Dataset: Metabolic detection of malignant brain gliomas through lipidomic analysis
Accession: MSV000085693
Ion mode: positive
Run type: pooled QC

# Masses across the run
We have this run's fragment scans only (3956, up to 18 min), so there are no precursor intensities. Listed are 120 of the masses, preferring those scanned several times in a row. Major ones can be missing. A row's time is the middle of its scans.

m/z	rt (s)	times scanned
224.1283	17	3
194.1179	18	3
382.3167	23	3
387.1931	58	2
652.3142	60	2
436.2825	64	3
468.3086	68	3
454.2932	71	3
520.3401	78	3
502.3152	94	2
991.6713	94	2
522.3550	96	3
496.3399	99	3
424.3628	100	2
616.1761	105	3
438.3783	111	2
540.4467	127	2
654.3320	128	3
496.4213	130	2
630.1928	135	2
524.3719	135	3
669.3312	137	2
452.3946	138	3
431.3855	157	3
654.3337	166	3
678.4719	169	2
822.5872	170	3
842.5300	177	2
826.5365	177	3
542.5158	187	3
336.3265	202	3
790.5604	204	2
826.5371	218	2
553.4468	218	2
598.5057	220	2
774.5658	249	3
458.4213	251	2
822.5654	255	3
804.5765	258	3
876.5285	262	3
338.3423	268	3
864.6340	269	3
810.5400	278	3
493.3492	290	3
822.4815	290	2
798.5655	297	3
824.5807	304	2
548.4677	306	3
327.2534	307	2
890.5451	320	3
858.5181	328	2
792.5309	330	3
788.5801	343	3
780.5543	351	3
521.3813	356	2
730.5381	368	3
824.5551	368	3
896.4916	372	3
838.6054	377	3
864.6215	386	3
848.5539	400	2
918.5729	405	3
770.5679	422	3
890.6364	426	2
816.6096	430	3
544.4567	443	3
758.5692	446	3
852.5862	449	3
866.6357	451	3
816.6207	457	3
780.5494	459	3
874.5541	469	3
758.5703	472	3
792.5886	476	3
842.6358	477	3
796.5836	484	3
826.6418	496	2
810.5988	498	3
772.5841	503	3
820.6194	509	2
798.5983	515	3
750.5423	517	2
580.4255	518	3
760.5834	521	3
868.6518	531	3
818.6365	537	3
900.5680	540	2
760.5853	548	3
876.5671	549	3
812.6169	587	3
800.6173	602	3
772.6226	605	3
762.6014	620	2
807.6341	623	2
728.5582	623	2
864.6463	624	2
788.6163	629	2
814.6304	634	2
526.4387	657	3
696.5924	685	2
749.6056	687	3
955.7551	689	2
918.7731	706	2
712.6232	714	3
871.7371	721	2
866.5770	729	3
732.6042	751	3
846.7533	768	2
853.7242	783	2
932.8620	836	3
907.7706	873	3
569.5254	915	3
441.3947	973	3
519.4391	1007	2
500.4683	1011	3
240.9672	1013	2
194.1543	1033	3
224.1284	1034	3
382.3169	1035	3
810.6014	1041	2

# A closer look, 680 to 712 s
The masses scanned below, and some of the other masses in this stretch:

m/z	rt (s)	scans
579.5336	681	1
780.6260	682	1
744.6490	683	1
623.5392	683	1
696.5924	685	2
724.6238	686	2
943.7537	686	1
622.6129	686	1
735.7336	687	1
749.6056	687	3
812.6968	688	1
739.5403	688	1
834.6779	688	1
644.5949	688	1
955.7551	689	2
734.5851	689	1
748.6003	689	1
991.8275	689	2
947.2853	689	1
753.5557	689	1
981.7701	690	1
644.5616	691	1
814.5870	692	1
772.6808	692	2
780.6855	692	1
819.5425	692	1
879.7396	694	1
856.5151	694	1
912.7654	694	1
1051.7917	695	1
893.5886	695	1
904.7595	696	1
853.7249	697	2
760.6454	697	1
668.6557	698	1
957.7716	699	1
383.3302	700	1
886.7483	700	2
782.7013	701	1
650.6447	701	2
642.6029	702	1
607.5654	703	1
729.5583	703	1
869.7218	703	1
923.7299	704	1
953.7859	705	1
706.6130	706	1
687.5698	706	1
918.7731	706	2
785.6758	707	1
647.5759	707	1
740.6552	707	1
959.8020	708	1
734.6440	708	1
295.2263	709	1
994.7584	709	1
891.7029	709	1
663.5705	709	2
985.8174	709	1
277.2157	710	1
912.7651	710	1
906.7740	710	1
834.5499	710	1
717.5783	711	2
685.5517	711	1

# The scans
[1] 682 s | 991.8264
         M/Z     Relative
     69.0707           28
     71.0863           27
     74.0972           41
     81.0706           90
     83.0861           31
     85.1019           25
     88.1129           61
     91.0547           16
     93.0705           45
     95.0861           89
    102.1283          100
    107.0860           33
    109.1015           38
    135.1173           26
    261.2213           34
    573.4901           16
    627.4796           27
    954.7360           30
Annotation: Fragments with one fitting formula: 102.1283 C6H16N+, 95.0861 C7H11+, 93.0705 C7H9+, 88.1129 C5H14N+, 81.0706 C6H9+. No formula scored well. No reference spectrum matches.

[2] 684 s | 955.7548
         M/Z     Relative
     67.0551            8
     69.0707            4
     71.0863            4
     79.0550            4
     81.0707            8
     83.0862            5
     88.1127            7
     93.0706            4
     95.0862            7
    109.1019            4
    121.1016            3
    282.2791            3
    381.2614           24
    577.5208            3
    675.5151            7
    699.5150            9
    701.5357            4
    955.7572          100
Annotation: Fragments with one fitting formula: 95.0862 C7H11+, 88.1127 C5H14N+, 83.0862 C6H11+, 81.0707 C6H9+, 67.0551 C5H7+. No formula scored well. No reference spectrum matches.

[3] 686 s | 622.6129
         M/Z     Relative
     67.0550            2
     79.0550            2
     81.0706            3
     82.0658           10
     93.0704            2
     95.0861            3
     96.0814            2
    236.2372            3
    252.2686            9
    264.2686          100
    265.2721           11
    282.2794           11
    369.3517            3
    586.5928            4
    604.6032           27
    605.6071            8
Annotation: Fragment formulas: 604.6032 C40H78NO2+, 282.2794 C18H36NO+, 264.2686 C18H34N+. ceramide; Cer 18:1;O2/22:0; C40H79NO3; [M+H]+. Double-bond positions are not determined.

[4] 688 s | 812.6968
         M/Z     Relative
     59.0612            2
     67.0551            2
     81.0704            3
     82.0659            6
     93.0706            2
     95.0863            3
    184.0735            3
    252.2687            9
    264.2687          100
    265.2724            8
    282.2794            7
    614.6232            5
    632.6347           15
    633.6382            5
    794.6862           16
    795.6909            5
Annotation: HexCer 18:1;O2/24:0, C48H93NO8, [M+H]+; hexosylceramide by its class-specific fragments. Double-bond positions are not determined.

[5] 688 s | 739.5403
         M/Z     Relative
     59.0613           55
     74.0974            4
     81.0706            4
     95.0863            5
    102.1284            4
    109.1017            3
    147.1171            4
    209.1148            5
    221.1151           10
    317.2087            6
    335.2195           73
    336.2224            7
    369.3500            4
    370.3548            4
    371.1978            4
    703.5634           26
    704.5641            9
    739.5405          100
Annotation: Mass differences fit HCl to 703.5634. Fragments with one fitting formula: 147.1171 C11H15+, 95.0863 C7H11+, 81.0706 C6H9+, 74.0974 C4H12N+, 59.0613 C2H7N2+. No formula scored well. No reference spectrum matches.

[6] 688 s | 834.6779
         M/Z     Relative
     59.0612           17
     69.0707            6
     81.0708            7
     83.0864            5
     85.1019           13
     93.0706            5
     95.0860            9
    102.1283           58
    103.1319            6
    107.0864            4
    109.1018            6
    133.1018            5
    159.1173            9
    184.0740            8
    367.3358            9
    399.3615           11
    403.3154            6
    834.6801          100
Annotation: Elutes with scan 4, and the two masses fit one molecule, C48H93NO8, as [M+H]+ there and [M+Na]+ here. A weak lead: HexCer 42:1;O2, C48H93NO8, [M+Na]+. This ion alone may not settle the call. (p = 0.59)

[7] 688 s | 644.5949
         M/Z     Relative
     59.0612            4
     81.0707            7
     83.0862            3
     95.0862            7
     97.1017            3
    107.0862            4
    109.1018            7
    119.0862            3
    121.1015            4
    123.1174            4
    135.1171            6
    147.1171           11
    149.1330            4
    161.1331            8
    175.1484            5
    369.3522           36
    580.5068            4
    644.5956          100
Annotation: Elutes with scan 3, and together they fit one molecule, C40H79NO3, as [M+H]+ there and [M+Na]+ here. Probably Cer 40:1;O2, C40H79NO3, as [M+Na]+. This ion alone may not settle the call. (p = 0.86)

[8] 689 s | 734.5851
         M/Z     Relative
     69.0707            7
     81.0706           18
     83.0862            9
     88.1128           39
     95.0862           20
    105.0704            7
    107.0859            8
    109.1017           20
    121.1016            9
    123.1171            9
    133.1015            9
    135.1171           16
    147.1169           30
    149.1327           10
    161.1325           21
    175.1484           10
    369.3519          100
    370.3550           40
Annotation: Best ion formula, uncertain: C42H81NNaO7+. This ion alone may not settle the call. (p = 0.72)

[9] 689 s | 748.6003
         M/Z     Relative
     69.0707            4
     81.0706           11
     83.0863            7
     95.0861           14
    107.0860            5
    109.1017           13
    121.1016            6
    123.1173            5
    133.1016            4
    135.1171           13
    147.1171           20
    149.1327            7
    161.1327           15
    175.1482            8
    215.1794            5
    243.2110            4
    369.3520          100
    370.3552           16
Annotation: Fragments with one fitting formula: 161.1327 C12H17+, 147.1171 C11H15+, 135.1171 C10H15+, 109.1017 C8H13+, 95.0861 C7H11+. Tentative formulas, best first: C52H78NO2+ 0.17. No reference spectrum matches.

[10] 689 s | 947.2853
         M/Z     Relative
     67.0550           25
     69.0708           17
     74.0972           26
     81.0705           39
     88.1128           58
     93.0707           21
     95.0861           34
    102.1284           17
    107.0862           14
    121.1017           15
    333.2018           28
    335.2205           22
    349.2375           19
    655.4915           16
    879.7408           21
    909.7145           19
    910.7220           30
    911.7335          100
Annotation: Fragments with one fitting formula: 95.0861 C7H11+, 88.1128 C5H14N+, 81.0705 C6H9+, 74.0972 C4H12N+, 67.0550 C5H7+. No formula scored well. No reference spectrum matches.

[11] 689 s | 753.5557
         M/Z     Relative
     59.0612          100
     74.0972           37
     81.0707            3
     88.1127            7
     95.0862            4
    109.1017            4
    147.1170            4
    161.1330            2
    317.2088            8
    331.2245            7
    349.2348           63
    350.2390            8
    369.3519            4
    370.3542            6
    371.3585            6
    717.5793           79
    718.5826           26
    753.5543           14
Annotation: Mass differences fit HCl to 717.5793. Fragments with one fitting formula: 88.1127 C5H14N+, 74.0972 C4H12N+, 59.0612 C2H7N2+. No formula scored well. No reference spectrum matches.

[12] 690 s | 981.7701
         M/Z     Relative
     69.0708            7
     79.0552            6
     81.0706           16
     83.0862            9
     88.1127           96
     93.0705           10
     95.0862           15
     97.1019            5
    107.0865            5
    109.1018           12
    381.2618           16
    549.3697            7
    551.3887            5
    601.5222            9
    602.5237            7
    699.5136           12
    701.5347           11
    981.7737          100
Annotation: Fragments with one fitting formula: 109.1018 C8H13+, 95.0862 C7H11+, 93.0705 C7H9+, 88.1127 C5H14N+, 81.0706 C6H9+. No formula scored well. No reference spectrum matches.

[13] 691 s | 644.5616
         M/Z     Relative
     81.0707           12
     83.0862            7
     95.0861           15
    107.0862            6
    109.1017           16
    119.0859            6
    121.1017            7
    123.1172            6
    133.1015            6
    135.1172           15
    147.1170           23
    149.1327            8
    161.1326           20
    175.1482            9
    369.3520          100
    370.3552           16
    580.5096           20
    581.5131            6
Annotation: Peaks explained: 369.3520 C27H45+, 147.1170 C11H15+. Best ion formula, uncertain: C41H74NO4+. (p = 0.86) Likely class: Steroids and steroid derivatives.

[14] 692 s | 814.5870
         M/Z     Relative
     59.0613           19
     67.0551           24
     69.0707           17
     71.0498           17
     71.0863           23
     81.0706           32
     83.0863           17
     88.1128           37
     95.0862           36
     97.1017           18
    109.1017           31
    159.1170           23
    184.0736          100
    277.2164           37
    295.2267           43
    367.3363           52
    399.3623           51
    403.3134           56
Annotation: Fragments with one fitting formula: 109.1017 C8H13+, 95.0862 C7H11+, 88.1128 C5H14N+, 81.0706 C6H9+, 67.0551 C5H7+. No formula scored well. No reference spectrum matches.

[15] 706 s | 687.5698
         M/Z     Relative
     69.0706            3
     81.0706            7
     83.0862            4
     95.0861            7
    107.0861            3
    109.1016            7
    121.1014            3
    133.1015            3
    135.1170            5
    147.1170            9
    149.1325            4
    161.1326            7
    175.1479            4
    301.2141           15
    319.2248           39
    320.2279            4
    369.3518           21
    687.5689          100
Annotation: Best ion formula, uncertain: C45H76NaO3+. (p = 0.57)

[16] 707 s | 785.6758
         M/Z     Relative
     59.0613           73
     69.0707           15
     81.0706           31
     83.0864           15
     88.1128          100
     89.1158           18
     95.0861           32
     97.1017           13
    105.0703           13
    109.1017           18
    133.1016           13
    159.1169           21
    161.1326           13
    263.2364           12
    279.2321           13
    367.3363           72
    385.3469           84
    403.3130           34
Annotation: Best ion formula, uncertain: C49H89N2O5+. This ion alone may not settle the call. (p = 0.53)

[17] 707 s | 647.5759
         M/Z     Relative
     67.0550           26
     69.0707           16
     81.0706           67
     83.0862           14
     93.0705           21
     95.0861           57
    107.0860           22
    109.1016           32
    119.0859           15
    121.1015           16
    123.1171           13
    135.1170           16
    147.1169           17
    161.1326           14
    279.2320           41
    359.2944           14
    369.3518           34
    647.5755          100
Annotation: A weak lead: CE 18:3, C45H74O2, [M+H]+. (p = 0.58)

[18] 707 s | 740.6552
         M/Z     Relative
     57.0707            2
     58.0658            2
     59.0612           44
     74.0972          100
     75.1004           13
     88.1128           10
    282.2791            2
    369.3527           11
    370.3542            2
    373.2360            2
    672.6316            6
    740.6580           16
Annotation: Best ion formula, uncertain: C48H86NO4+. A better scan would help confirm this. (p = 0.67)

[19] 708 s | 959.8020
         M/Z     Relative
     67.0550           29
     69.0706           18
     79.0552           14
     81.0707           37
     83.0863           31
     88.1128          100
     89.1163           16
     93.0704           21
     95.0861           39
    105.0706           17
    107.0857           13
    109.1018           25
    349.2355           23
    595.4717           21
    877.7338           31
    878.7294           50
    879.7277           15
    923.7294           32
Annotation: Best ion formula, uncertain: C58H107N2O8+. This ion alone may not settle the call. (p = 0.66)

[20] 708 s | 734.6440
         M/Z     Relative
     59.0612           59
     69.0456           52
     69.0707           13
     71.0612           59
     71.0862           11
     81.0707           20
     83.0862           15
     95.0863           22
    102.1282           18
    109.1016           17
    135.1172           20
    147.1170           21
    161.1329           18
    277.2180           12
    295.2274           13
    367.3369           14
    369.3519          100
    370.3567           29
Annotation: Likely formula C49H80O3 ([M+NH4]+, ion C49H84NO3+). A better scan would help confirm this. (p = 0.84).
Candidates for C49H80O3 [M+NH4]+, with the chance of each: CCCCCc1oc(C=CCCCCCCCCC(=O)OC2CCC3(C)C(=CCC4C3CCC3(C)C(C(C)CCCC(C)C)CCC43)C2)c(C)c1C: 0.18; something else: 0.82

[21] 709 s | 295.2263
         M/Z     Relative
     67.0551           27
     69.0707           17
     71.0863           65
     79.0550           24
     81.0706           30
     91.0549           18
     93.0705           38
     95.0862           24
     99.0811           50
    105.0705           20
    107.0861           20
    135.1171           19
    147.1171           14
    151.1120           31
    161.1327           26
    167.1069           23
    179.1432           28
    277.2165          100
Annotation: Mass differences fit H2O to 277.2165. Fragment formulas: 277.2165 C18H29O2+, 99.0811 C6H11O+, 71.0863 C5H11+. Likely formula C18H30O3 ([M+H]+, ion C18H31O3+). (p = 0.96) Likely class: Fatty Acyls.

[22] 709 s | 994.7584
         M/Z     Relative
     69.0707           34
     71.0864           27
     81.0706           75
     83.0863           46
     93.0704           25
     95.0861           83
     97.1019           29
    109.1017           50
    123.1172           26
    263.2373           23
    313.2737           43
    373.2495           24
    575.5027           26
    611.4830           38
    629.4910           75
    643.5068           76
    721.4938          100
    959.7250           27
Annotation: Mass differences fit H2O + NH3 to 959.7250. Fragments with one fitting formula: 109.1017 C8H13+, 95.0861 C7H11+, 83.0863 C6H11+, 81.0706 C6H9+, 69.0707 C5H9+. No formula scored well. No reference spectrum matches.

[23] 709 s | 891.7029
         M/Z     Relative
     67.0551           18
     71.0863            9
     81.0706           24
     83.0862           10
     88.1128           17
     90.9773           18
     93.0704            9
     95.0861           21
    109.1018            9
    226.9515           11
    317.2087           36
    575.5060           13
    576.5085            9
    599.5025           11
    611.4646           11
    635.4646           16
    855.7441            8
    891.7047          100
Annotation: Fragment formulas: 317.2087 C18H30NaO3+, 81.0706 C6H9+. Best ion formula, uncertain: C55H96NaO7+.

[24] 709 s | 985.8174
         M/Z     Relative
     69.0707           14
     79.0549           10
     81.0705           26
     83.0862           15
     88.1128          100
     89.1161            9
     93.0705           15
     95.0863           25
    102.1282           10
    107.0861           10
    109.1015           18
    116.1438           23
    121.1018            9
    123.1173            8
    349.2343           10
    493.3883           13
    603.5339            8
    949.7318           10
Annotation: Fragments with one fitting formula: 116.1438 C7H18N+, 109.1015 C8H13+, 95.0863 C7H11+, 88.1128 C5H14N+, 81.0705 C6H9+. No formula scored well. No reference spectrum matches.

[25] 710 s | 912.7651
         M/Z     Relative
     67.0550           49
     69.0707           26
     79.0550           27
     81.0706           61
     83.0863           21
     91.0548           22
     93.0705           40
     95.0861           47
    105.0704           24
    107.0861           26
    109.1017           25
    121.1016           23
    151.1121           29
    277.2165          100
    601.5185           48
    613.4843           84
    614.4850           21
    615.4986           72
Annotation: Fragments: 613.4843 C39H65O5+, 277.2165 C18H29O2+. Best ion formula, uncertain: C57H102NO7+.

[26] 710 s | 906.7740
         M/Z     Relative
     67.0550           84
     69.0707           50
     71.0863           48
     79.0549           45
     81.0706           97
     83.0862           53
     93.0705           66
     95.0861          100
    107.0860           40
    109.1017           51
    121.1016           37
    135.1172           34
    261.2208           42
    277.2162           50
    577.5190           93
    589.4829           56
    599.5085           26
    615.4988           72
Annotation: Best ion formula, uncertain: C55H104NO8+.

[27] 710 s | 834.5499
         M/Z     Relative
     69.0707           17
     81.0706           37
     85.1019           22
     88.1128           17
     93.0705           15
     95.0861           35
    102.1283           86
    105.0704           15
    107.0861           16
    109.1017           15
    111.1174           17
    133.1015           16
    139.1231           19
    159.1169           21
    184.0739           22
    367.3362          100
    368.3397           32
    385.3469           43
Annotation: Fragments with one fitting formula: 159.1169 C12H15+, 102.1283 C6H16N+, 95.0861 C7H11+, 85.1019 C6H13+, 81.0706 C6H9+. No formula scored well. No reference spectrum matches.

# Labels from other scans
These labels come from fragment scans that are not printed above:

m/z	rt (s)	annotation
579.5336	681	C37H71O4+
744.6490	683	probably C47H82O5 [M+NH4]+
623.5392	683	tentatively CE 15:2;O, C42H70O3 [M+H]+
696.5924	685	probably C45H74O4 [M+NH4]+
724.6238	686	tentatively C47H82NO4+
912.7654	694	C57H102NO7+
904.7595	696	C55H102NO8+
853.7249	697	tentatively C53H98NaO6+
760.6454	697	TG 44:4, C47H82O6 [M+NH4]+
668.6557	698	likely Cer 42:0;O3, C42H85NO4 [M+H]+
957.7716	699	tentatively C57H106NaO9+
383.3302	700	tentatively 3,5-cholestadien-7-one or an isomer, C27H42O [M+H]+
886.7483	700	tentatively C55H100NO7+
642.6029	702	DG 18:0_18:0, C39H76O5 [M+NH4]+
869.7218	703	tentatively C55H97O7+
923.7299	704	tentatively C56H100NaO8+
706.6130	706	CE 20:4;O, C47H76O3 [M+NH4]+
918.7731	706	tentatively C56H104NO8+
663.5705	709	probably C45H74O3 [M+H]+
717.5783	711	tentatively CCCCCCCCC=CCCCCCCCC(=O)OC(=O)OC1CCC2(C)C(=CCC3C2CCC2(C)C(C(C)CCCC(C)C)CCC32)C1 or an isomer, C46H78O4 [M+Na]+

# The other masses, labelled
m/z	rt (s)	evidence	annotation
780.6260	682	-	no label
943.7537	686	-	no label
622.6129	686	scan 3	Cer 18:1;O2/22:0, C40H79NO3 [M+H]+
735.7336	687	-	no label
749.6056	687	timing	probably [M+Na]+ of the molecule that gives 744.6490 (C47H82O5)
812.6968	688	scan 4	HexCer 18:1;O2/24:0, C48H93NO8 [M+H]+
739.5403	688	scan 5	no label
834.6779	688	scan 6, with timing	probably [M+Na]+ of the molecule that gives 812.6968 (HexCer 18:1;O2/24:0)
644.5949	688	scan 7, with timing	probably [M+Na]+ of the molecule that gives 622.6129 (Cer 18:1;O2/22:0)
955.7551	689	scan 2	no label
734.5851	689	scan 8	tentatively C42H81NNaO7+
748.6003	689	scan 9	no label
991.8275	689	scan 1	no label
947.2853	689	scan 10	no label
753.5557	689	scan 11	no label
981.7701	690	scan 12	no label
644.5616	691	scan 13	tentatively C41H74NO4+
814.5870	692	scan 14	no label
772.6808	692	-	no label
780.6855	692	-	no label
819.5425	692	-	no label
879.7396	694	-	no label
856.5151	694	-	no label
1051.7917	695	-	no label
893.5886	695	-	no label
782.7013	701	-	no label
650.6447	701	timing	probably [M+H-H2O]+ of the molecule that gives 668.6557 (likely Cer 42:0;O3)
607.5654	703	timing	probably [M+H-H2O]+ of the molecule that gives 642.6029 (DG 18:0_18:0)
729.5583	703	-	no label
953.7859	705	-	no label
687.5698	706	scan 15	tentatively C45H76NaO3+
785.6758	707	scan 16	tentatively C49H89N2O5+
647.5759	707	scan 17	tentatively CE 18:3, C45H74O2 [M+H]+
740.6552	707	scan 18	tentatively C48H86NO4+
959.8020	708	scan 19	tentatively C58H107N2O8+
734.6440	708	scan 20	probably C49H80O3 [M+NH4]+
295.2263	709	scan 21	probably C18H30O3 [M+H]+
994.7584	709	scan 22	no label
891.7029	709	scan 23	tentatively C55H96NaO7+
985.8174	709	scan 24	no label
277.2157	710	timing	probably [M+H-H2O]+ of the molecule that gives 295.2263 (C18H30O3)
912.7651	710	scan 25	tentatively C57H102NO7+
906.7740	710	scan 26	tentatively C55H104NO8+
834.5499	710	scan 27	no label
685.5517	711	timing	probably [M+Na]+ of the molecule that gives 663.5705 (C45H74O3)

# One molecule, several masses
- At 683 s, 2 masses probably come from one molecule, C47H82O5: 744.6490 [M+NH4]+ and 749.6056 [M+Na]+.
- At 686 s, 2 masses probably come from one molecule, Cer 18:1;O2/22:0 (C40H79NO3): 622.6129 [M+H]+ and 644.5949 [M+Na]+.
- At 688 s, 2 masses probably come from one molecule, HexCer 18:1;O2/24:0 (C48H93NO8): 812.6968 [M+H]+ and 834.6779 [M+Na]+.
- At 698 s, 2 masses probably come from one molecule, likely Cer 42:0;O3 (C42H85NO4): 668.6557 [M+H]+ and 650.6447 [M+H-H2O]+.
- At 702 s, 2 masses probably come from one molecule, DG 18:0_18:0 (C39H76O5): 642.6029 [M+NH4]+ and 607.5654 [M+H-H2O]+.
- At 709 s, 2 masses probably come from one molecule, C18H30O3: 295.2263 [M+H]+ and 277.2157 [M+H-H2O]+.
- At 709 s, 2 masses probably come from one molecule, C45H74O3: 663.5705 [M+H]+ and 685.5517 [M+Na]+.